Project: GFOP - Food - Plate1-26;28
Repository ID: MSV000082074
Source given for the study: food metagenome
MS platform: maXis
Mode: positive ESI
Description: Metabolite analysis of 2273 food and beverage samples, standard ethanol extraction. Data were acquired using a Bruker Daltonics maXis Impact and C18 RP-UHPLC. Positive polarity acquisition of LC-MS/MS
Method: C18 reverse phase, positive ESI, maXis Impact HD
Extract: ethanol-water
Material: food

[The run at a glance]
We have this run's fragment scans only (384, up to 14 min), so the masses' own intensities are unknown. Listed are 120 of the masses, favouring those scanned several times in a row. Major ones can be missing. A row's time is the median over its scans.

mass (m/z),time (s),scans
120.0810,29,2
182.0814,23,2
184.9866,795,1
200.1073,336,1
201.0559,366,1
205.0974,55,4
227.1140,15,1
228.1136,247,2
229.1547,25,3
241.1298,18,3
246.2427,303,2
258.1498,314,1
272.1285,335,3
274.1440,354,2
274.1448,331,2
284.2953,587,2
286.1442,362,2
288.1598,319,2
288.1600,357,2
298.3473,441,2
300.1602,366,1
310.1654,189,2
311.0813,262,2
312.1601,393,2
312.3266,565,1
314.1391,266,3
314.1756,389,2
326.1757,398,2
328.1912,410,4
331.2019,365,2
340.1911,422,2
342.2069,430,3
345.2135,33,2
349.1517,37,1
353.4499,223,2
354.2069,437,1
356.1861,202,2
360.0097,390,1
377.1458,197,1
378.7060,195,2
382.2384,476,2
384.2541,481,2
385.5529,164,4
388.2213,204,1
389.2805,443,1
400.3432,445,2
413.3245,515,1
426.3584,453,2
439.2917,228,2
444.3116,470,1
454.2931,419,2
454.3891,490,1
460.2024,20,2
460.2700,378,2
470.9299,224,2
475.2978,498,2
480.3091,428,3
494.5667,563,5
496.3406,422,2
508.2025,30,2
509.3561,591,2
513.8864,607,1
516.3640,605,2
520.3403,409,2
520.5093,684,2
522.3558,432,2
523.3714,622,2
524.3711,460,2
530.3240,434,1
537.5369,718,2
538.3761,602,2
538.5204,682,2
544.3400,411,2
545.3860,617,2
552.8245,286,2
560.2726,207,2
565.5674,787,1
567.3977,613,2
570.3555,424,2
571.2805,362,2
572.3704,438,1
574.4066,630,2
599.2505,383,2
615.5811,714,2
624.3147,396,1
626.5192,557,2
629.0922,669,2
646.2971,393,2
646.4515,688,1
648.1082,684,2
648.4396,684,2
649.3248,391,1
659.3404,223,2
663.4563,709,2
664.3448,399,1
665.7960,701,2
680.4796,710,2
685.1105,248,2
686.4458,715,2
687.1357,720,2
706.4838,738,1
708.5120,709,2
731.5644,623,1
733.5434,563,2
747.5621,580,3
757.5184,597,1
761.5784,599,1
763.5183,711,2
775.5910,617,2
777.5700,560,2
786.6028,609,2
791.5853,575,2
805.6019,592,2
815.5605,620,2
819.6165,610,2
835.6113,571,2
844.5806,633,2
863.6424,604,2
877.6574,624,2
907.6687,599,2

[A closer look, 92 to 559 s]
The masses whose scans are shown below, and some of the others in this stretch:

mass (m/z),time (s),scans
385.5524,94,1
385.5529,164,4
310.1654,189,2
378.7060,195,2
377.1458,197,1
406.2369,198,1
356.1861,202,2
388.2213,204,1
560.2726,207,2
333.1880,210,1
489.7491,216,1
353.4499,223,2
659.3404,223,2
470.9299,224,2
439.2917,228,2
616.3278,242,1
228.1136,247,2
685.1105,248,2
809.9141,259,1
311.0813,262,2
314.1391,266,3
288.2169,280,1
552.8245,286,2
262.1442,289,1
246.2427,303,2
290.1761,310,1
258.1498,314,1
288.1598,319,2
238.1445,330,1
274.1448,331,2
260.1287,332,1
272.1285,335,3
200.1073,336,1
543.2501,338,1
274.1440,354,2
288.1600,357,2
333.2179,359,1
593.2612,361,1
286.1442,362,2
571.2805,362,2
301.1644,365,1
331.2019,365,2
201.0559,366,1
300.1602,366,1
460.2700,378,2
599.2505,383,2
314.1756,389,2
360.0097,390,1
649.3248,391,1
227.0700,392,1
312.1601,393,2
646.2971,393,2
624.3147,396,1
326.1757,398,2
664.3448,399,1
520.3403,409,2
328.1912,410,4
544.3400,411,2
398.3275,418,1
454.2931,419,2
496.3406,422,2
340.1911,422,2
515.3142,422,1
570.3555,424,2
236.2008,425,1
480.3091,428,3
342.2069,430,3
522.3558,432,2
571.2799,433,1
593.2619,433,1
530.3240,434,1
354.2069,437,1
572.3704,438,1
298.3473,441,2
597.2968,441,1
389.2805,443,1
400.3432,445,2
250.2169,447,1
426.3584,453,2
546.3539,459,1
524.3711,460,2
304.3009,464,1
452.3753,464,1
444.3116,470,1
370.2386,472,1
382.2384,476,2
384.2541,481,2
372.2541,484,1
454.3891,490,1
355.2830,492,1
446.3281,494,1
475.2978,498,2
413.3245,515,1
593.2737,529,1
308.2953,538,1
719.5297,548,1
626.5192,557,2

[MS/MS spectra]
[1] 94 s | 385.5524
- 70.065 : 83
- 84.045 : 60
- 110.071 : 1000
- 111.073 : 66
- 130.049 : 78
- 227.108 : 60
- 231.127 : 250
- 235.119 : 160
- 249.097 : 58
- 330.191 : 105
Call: By mass alone: 110.071 C5H8N3+, 84.045 C4H6NO+, 70.065 C4H8N+.

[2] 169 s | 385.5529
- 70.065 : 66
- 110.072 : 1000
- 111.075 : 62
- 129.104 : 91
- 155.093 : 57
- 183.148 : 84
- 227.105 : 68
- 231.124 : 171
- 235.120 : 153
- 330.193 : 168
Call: By mass alone: 155.093 C6H11N4O+, 110.072 C5H8N3+, 70.065 C4H8N+.

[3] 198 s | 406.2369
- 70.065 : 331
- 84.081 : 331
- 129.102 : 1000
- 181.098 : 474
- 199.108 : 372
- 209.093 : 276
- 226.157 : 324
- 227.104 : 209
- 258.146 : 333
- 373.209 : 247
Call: By mass alone: 129.102 C6H13N2O+, 84.081 C5H10N+, 70.065 C4H8N+.

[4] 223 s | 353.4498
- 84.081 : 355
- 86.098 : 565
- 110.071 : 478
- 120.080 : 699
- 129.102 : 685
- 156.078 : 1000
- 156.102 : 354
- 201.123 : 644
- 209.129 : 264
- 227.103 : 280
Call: By mass alone: 129.102 C6H13N2O+, 120.080 C8H10N+, 110.071 C5H8N3+, 84.081 C5H10N+.

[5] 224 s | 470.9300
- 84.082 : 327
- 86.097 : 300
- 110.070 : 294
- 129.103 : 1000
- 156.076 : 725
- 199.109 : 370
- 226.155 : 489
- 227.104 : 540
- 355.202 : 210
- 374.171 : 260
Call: By mass alone: 156.076 C6H10N3O2+, 129.103 C6H13N2O+, 86.097 C5H12N+.

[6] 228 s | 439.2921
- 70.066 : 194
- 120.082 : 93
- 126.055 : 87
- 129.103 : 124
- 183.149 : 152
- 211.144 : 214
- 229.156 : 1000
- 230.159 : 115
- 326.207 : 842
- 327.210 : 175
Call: C22H39N4O5+; most likely C22H38N4O5 as [M+H]+. No structure assigned. Confidence 0.95. Class: Polypeptides.
Peak assignments: 70.066 C4H8N+; 120.082 C8H10N+; 126.055 C6H8NO2+; 129.103 C6H13N2O+; 183.149 C10H19N2O+; 211.144 C11H19N2O2+; 229.156 C11H21N2O3+; 326.207 C16H28N3O4+
Possible structures for C22H38N4O5 [M+H]+ (probability): CC(C)CC(N)C(=O)N1CCCC1C(=O)N1CCCC1C(=O)NC(CC(C)C)C(=O)O 0.09; CCC(C)C(N)C(=O)N1CCCC1C(=O)N1CCCC1C(=O)NC(CC(C)C)C(=O)O (in silico) 0.07; CCC(C)C(NC(=O)C1CCCN1C(=O)C1CCCN1C(=O)C(N)CC(C)C)C(=O)O (in silico) 0.04; CCC(C)C(N)C(=O)N1CCCC1C(=O)N1CCCC1C(=O)NC(C(=O)O)C(C)CC (in silico) 0.04; none of these 0.76

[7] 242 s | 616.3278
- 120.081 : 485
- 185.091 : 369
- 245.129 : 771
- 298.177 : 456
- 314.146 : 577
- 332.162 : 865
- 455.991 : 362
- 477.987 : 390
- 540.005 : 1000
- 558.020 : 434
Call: By mass alone: 120.081 C8H10N+.

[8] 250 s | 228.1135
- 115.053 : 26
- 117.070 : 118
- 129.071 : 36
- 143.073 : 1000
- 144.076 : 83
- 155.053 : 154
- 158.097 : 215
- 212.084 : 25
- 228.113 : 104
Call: C13H14N3O+; most likely C13H13N3O as [M+H]+. No structure assigned. Confidence 0.99. Class: Carboxylic acids and derivatives.
Peak assignments: 117.070 C9H9+; 143.073 C10H9N+•; 158.097 C11H12N+; 228.113 C13H14N3O+ precursor
Possible structures for C13H13N3O [M+H]+ (probability): CN1C(=CC=Cc2ccccc2)C(=O)N=C1N (in silico) 0.11; none of these 0.89

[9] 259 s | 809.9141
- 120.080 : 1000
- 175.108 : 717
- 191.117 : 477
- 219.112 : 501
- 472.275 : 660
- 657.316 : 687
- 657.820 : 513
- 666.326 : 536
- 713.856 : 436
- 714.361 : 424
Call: By mass alone: 120.080 C8H10N+.

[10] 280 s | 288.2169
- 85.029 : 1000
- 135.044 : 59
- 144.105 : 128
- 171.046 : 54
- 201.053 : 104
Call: Ion formula C15H30NO4+; adduct and structure open. Confidence 0.92. Class: Fatty Acyls.
Peak assignments: 85.029 C4H5O2+; 135.044 C8H7O2+

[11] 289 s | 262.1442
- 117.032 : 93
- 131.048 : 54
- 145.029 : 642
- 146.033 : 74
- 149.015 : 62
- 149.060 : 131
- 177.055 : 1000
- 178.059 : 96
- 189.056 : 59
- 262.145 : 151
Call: Ion formula C15H20NO3+; adduct and structure open. Confidence 1.00. Class: Cinnamic acids and derivatives.
Peak assignments: 145.029 C9H5O2+; 149.060 C9H9O2+; 177.055 C10H9O3+; 189.056 C11H9O3+; 262.145 C15H20NO3+ precursor

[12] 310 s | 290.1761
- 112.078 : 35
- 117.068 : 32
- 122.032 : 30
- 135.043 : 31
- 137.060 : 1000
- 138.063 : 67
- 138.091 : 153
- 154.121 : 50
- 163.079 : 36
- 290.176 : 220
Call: Tentative composition C17H24NO3+. A better scan would help confirm this. Confidence 0.72.
Peak assignments: 137.060 C8H9O2+; 138.091 C8H12NO+; 290.176 C17H24NO3+ precursor

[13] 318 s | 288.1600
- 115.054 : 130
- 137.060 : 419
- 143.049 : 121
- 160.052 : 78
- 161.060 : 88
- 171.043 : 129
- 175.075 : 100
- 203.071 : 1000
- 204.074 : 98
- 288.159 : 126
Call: Ion formula C17H22NO3+; adduct and structure open. Confidence 1.00. Class: Phenols.
Peak assignments: 115.054 C9H7+; 137.060 C8H9O2+; 143.049 C10H7O+; 161.060 C10H9O2+; 175.075 C11H11O2+; 203.071 C12H11O3+; 288.159 C17H22NO3+ precursor

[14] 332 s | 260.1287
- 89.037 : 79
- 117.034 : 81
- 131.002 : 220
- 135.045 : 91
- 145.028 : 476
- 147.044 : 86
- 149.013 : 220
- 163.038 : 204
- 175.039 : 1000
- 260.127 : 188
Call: Ion formula C15H18NO3+; adduct and structure open. Confidence 1.00. Class: Benzodioxoles.
Peak assignments: 117.034 C8H5O+; 135.045 C8H7O2+; 145.028 C9H5O2+; 147.044 C9H7O2+; 175.039 C10H7O3+; 260.127 C15H18NO3+ precursor

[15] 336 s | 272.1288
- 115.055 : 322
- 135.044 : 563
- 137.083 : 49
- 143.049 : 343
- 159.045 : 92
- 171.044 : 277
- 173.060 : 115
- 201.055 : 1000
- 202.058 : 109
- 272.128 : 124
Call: Neutral formula C16H17NO3 ([M+H]+); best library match Piperyline, SMILES O=C(C=CC=Cc1ccc2c(c1)OCO2)N1CCCC1. Belongs to Benzodioxoles.
Peak assignments: 115.055 C9H7+; 135.044 C8H7O2+; 143.049 C10H7O+; 159.045 C10H7O2+; 171.044 C11H7O2+; 173.060 C11H9O2+ from *C=CC=Cc1ccc2c(c1)OCO2; 201.055 C12H9O3+ from *C(=O)C=CC=Cc1ccc2c(c1)OCO2; 272.128 C16H18NO3+ precursor

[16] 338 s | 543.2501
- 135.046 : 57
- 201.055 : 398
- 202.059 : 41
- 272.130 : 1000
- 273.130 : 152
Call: Appears at about the same time as scan 15, and the two masses fit one molecule, C16H17NO3, as [M+H]+ there and [2M+H]+ here. So this ion is probably C32H35N2O6+.

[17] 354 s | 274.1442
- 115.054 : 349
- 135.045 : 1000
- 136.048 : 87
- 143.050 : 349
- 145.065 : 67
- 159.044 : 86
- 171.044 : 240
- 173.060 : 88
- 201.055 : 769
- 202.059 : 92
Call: [M+H]+, C16H19NO3, CC(C)CNC(=O)C=CC=Cc1ccc2c(c1)OCO2, Piperlonguminine [level 2]. Compound class: Benzodioxoles.
Peak assignments: 115.054 C9H7+; 135.045 C8H7O2+; 143.050 C10H7O+; 145.065 C10H9O+; 159.044 C10H7O2+; 171.044 C11H7O2+; 173.060 C11H9O2+ from *C=CC=Cc1ccc2c(c1)OCO2; 201.055 C12H9O3+ from *C(=O)C=CC=Cc1ccc2c(c1)OCO2

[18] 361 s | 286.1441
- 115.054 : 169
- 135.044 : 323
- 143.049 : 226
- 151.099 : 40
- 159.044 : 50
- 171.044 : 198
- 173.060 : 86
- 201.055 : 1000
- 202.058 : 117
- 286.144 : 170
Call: Putatively Piperine (C17H19NO3, [M+H]+): O=C(C=CC=Cc1ccc2c(c1)OCO2)N1CCCCC1. (Alkaloids and derivatives).
Peak assignments: 115.054 C9H7+; 135.044 C8H7O2+; 143.049 C10H7O+; 159.044 C10H7O2+; 171.044 C11H7O2+; 173.060 C11H9O2+ from *C=CC=Cc1ccc2c(c1)OCO2; 201.055 C12H9O3+ from *C(=O)C=CC=Cc1ccc2c(c1)OCO2; 286.144 C17H20NO3+ precursor

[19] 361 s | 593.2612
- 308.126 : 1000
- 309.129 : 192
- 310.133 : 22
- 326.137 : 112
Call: Appears at about the same time as scan 18, and together they fit one molecule, C17H19NO3, as [M+H]+ there and [2M+Na]+ here. The ion is then C34H38N2NaO6+.
Peak assignments: 308.126 C17H19NNaO3+; 326.137 C17H21NNaO4+

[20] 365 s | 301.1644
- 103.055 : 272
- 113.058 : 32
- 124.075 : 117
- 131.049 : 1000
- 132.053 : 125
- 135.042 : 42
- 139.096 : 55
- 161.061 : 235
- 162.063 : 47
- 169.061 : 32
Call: By mass alone: 103.055 C8H7+. Tentative formulas, best first: C15H25O6+, score 0.22.

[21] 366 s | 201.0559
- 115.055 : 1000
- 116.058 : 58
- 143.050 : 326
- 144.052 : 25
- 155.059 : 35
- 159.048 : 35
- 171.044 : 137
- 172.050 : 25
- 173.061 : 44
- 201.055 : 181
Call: Ion formula C12H9O3+; adduct and structure open. Confidence 1.00. Class: Benzodioxoles.
Peak assignments: 115.055 C9H7+; 143.050 C10H7O+; 171.044 C11H7O2+; 201.055 C12H9O3+ precursor

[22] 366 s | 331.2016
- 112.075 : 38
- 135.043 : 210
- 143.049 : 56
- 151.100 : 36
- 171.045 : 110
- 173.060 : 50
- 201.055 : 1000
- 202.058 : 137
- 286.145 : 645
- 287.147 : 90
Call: C19H27N2O3+; most likely C19H26N2O3 as [M+H]+. No structure assigned. Confidence 0.99. Class: Benzodioxoles.
Peak assignments: 135.043 C8H7O2+; 143.049 C10H7O+; 171.045 C11H7O2+; 173.060 C11H9O2+; 201.055 C12H9O3+; 286.145 C17H20NO3+

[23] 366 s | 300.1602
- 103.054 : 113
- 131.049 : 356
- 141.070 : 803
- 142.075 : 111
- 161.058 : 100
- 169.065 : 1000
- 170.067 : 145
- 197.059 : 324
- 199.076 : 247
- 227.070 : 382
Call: Ion formula C18H22NO3+; adduct and structure open. Confidence 1.00. Class: Benzodioxoles.
Peak assignments: 103.054 C8H7+; 131.049 C9H7O+; 141.070 C11H9+; 169.065 C12H9O+; 197.059 C13H9O2+; 199.076 C13H11O2+; 227.070 C14H11O3+

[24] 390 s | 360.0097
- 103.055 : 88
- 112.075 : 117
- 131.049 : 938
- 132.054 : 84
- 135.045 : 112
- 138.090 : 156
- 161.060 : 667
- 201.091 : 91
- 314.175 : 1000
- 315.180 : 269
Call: By mass alone: 112.075 C6H10NO+, 103.055 C8H7+.

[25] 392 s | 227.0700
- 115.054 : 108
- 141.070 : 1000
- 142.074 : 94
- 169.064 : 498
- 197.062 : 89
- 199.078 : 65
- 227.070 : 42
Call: Ion formula C14H11O3+; adduct and structure open. Confidence 0.99.
Peak assignments: 115.054 C9H7+; 141.070 C11H9+; 169.064 C12H9O+; 227.070 C14H11O3+ precursor
Possible structures (probability): O=C1C=CCC(C=Cc2ccc3c(c2)OCO3)O1 as [M+H-H2O]+ 0.10; 3-(1,3-benzodioxol-5-yl)benzaldehyde, O=Cc1cccc(-c2ccc3c(c2)OCO3)c1 as [M+H]+ 0.06; 6-phenyl-1,3-benzodioxole-5-carbaldehyde, O=Cc1cc2c(cc1-c1ccccc1)OCO2 as [M+H]+ 0.05; 4-(1,3-benzodioxol-5-yl)benzaldehyde, O=Cc1ccc(-c2ccc3c(c2)OCO3)cc1 as [M+H]+ 0.04; 7-(1,3-benzodioxol-5-yl)hepta-2,4,6-trienoic acid, O=C(O)C=CC=CC=Cc1ccc2c(c1)OCO2 as [M+H-H2O]+ 0.04; none of these 0.71

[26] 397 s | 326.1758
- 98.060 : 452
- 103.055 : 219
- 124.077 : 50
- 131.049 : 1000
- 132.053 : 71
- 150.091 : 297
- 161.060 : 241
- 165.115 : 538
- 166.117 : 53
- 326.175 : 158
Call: Ion formula C20H24NO3+; adduct and structure open. Confidence 1.00. Class: Benzodioxoles.
Peak assignments: 98.060 C5H8NO+; 103.055 C8H7+; 131.049 C9H7O+; 150.091 C9H12NO+; 161.060 C10H9O2+; 165.115 C10H15NO+•; 326.175 C20H24NO3+ precursor

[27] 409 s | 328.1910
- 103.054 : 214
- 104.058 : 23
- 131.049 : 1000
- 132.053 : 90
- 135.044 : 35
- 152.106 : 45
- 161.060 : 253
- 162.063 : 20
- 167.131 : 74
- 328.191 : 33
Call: Ion formula C20H26NO3+; adduct and structure open. Confidence 1.00. Class: Benzodioxoles.
Peak assignments: 103.054 C8H7+; 131.049 C9H7O+; 152.106 C9H14NO+; 161.060 C10H9O2+; 328.191 C20H26NO3+ precursor

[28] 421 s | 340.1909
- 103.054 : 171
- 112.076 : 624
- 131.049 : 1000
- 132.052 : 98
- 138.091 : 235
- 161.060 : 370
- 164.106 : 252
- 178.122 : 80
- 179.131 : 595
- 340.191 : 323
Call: Ion formula C21H26NO3+; adduct and structure open. Confidence 0.99. Class: Benzodioxoles.
Peak assignments: 103.054 C8H7+; 112.076 C6H10NO+; 131.049 C9H7O+; 138.091 C8H12NO+; 161.060 C10H9O2+; 164.106 C10H14NO+; 179.131 C11H17NO+•; 340.191 C21H26NO3+ precursor

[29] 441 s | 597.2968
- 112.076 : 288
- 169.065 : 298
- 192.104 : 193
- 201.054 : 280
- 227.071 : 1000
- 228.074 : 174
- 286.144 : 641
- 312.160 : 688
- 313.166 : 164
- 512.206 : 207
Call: C36H41N2O6+; most likely C36H40N2O6 as [M+H]+. No structure assigned. Confidence 0.98. Class: Benzodioxoles.
Peak assignments: 112.076 C6H10NO+; 169.065 C12H9O+; 201.054 C12H9O3+; 227.071 C14H11O3+; 286.144 C17H20NO3+; 312.160 C19H22NO3+; 512.206 C31H30NO6+
Possible structures for C36H40N2O6 [M+H]+ (probability): O=C(C1C=CC(C=Cc2ccc3c(c2)OCO3)C(C=Cc2ccc3c(c2)OCO3)C1C(=O)N1CCCCC1)N1CCCCC1 0.07; Pipercyclobutanamide B, O=C(C=CC1C(C=CC=Cc2ccc3c(c2)OCO3)C(C(=O)N2CCCCC2)C1c1ccc2c(c1)OCO2)N1CCCCC1 0.05; O=C(C=CC1C(C=Cc2ccc3c(c2)OCO3)C(C=Cc2ccc3c(c2)OCO3)C1C(=O)N1CCCCC1)N1CCCCC1 0.04; O=C(C=CC1C(C=Cc2ccc3c(c2)OCO3)C(C=CC(=O)N2CCCCC2)C1c1ccc2c(c1)OCO2)N1CCCCC1 (in silico) 0.04; none of these 0.80

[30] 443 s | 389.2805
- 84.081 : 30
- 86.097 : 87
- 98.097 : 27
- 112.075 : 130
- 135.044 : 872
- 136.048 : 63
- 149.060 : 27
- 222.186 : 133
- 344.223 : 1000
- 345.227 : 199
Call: C23H37N2O3+; most likely C23H33NO3 as [M+NH4]+. No structure assigned. Confidence 0.91. Class: Benzodioxoles.
Peak assignments: 86.097 C5H12N+; 135.044 C8H7O2+; 222.186 C14H24NO+; 344.223 C21H30NO3+
Possible structures for C23H33NO3 [M+NH4]+ (probability): 11-(1,3-benzodioxol-5-yl)-1-piperidin-1-ylundec-10-en-1-one, O=C(CCCCCCCCC=Cc1ccc2c(c1)OCO2)N1CCCCC1 (in silico) 0.21; none of these 0.79

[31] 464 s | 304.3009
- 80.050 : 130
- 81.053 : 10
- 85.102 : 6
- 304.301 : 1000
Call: [M]+ of C21H38N: Cetylpyridinium, CCCCCCCCCCCCCCCC[n+]1ccccc1, or an isomer much like it. Confidence 0.97. Class: Pyridines and derivatives.
Peak assignments: 80.050 C5H6N+; 85.102 C6H13+; 304.301 C21H38N+ precursor

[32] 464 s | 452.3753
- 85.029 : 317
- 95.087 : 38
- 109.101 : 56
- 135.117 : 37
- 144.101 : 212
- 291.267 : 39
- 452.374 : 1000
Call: Ion formula C27H50NO4+; adduct and structure open. Confidence 1.00. Class: Fatty Acyls.
Peak assignments: 85.029 C4H5O2+; 95.087 C7H11+; 109.101 C8H13+; 135.117 C10H15+; 452.374 C27H50NO4+ precursor

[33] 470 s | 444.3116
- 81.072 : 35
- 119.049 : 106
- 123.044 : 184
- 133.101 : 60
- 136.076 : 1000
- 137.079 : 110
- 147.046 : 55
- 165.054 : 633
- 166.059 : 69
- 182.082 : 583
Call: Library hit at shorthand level: FA 18:2 amide of tyrosine | C27H41NO4 | [M+H]+. Class: N-acyl amide.
Peak assignments: 119.049 C8H7O+; 123.044 C7H7O2+; 133.101 C10H13+; 136.076 C8H10NO+; 165.054 C9H9O3+; 182.082 C9H12NO3+

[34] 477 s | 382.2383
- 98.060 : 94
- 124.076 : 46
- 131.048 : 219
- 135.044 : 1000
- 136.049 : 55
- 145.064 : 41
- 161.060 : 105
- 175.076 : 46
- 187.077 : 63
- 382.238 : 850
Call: Ion formula C24H32NO3+; adduct and structure open. Confidence 1.00. Class: Benzodioxoles.
Peak assignments: 98.060 C5H8NO+; 124.076 C7H10NO+; 135.044 C8H7O2+; 161.060 C10H9O2+; 175.076 C11H11O2+; 382.238 C24H32NO3+ precursor

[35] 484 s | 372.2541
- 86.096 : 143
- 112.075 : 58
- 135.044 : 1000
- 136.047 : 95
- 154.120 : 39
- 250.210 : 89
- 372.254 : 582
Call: C23H34NO3+; most likely C23H33NO3 as [M+H]+. No structure assigned. Confidence 0.98. Class: Benzodioxoles.
Peak assignments: 86.096 C5H12N+; 112.075 C6H10NO+; 135.044 C8H7O2+; 372.254 C23H34NO3+ precursor
Possible structures for C23H33NO3 [M+H]+ (probability): 11-(1,3-benzodioxol-5-yl)-1-piperidin-1-ylundec-10-en-1-one, O=C(CCCCCCCCC=Cc1ccc2c(c1)OCO2)N1CCCCC1 (in silico) 0.22; none of these 0.78

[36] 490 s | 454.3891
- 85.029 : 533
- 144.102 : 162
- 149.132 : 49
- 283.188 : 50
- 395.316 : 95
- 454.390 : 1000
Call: CAR 20:1, C27H51NO4, [M+H]+; acylcarnitine by its class-specific fragments.
Peak assignments: 85.029 C4H5O2+; 144.102 C7H14NO2+; 395.316 C24H43O4+; 454.390 C27H52NO4+ precursor

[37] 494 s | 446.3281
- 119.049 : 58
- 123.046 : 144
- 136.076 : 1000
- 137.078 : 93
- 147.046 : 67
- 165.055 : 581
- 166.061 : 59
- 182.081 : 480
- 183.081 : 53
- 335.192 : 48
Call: Ion formula C27H44NO4+; adduct and structure open. Confidence 1.00. Class: Carboxylic acids and derivatives.
Peak assignments: 119.049 C8H7O+; 136.076 C8H10NO+; 165.055 C9H9O3+; 182.081 C9H12NO3+; 183.081 C13H11O+

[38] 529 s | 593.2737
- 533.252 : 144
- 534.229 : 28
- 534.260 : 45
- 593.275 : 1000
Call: Ion formula C32H42NaO9+; adduct and structure open. Confidence 0.96.
Peak assignments: 533.252 C30H38NaO7+; 593.275 C32H42NaO9+ precursor

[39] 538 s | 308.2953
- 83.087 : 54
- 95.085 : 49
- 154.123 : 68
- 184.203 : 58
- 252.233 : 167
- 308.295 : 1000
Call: C20H38NO+; most likely C20H37NO as [M+H]+. No structure assigned. Confidence 0.79.
Peak assignments: 95.085 C7H11+; 154.123 C9H16NO+; 252.233 C16H30NO+; 308.295 C20H38NO+ precursor

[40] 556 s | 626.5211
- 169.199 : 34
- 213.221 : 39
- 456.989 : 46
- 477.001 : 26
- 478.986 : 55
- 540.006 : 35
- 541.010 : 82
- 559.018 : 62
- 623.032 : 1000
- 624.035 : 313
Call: Tentative composition C33H72NO9+. Some main peaks are unassigned, so the spectrum may be mixed.

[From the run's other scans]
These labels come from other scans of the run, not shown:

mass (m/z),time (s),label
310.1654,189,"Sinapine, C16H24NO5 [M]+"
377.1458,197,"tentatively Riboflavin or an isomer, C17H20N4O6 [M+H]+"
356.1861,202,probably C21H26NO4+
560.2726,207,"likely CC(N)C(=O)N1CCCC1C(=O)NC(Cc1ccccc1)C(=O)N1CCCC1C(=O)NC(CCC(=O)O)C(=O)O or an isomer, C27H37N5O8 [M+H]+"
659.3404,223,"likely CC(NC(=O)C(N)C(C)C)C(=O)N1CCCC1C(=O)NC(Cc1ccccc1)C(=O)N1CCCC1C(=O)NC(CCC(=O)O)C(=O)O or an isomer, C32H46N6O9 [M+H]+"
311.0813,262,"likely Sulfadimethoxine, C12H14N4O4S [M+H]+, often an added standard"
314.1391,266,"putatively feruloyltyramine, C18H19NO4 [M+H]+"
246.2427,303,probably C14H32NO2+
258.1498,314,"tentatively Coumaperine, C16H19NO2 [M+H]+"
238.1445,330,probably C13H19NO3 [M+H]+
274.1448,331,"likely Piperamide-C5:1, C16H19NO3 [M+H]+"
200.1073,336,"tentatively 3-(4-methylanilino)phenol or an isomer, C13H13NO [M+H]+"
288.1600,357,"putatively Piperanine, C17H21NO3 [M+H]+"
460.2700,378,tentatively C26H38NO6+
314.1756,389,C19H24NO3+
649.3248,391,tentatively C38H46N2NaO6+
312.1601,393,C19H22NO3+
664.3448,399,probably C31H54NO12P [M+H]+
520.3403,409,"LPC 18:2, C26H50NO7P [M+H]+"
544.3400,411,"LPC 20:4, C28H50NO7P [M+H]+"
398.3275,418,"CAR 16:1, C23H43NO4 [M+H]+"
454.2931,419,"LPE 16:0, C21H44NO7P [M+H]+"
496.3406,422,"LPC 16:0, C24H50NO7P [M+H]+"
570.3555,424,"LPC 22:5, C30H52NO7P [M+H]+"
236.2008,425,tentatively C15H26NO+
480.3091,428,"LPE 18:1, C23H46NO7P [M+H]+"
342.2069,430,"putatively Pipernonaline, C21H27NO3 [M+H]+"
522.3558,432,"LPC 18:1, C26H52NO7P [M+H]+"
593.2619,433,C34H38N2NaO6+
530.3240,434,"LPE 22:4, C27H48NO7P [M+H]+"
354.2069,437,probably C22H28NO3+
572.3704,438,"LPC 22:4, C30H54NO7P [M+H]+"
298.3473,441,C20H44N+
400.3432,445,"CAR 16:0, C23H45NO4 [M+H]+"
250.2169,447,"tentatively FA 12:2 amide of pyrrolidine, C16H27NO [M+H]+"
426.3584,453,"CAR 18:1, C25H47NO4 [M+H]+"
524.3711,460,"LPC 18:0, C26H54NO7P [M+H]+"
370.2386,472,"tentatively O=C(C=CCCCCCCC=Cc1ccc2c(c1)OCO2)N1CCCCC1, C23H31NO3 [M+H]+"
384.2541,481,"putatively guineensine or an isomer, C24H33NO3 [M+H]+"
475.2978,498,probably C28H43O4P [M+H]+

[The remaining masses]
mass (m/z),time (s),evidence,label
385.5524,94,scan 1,unknown
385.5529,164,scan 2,unknown
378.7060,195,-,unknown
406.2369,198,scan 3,unknown
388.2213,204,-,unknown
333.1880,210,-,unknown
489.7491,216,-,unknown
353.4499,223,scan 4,unknown
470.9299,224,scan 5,unknown
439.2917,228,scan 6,probably C22H38N4O5 [M+H]+
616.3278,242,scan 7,unknown
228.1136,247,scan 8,probably C13H13N3O [M+H]+
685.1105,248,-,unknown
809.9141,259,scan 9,unknown
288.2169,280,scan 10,C15H30NO4+
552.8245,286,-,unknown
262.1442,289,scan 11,C15H20NO3+
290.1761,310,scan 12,tentatively C17H24NO3+
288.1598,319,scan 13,C17H22NO3+
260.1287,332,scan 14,C15H18NO3+
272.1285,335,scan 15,"putatively Piperyline, C16H17NO3 [M+H]+"
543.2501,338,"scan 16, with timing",probably [2M+H]+ of the molecule that gives 272.1285 (putatively Piperyline)
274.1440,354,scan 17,"putatively Piperlonguminine, C16H19NO3 [M+H]+"
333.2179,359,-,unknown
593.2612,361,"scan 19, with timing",probably [2M+Na]+ of the molecule that gives 286.1442 (putatively Piperine)
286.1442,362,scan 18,"putatively Piperine, C17H19NO3 [M+H]+"
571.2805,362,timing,probably [2M+H]+ of the molecule that gives 286.1442 (putatively Piperine)
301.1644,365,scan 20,unknown
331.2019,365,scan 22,probably C19H26N2O3 [M+H]+
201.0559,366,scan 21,C12H9O3+
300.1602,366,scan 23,C18H22NO3+
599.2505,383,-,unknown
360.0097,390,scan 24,unknown
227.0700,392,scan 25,C14H11O3+
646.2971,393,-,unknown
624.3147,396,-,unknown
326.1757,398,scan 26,C20H24NO3+
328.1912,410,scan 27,C20H26NO3+
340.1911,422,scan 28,C21H26NO3+
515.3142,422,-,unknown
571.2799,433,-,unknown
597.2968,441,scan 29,probably C36H40N2O6 [M+H]+
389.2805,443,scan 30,probably C23H33NO3 [M+NH4]+
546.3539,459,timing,probably [M+Na]+ of the molecule that gives 524.3711 (LPC 18:0)
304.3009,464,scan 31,"Cetylpyridinium or an isomer, C21H38N [M]+, usually a lab contaminant"
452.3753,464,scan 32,C27H50NO4+
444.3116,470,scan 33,"putatively FA 18:2 amide of tyrosine, C27H41NO4 [M+H]+"
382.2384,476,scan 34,C24H32NO3+
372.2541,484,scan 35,probably C23H33NO3 [M+H]+
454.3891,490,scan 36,"CAR 20:1, C27H51NO4 [M+H]+"
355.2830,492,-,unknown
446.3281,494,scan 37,C27H44NO4+
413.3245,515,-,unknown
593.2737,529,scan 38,C32H42NaO9+
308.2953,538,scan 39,probably C20H37NO [M+H]+
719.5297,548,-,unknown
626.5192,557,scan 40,tentatively C33H72NO9+ (the spectrum may be mixed)

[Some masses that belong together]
- At 335 s, 2 masses probably come from one molecule, putatively Piperyline (C16H17NO3): 272.1285 [M+H]+ and 543.2501 [2M+H]+.
- At 362 s, 3 masses probably come from one molecule, putatively Piperine (C17H19NO3): 286.1442 [M+H]+, 571.2805 [2M+H]+ and 593.2612 [2M+Na]+.
- At 460 s, 2 masses probably come from one molecule, LPC 18:0 (C26H54NO7P): 524.3711 [M+H]+ and 546.3539 [M+Na]+.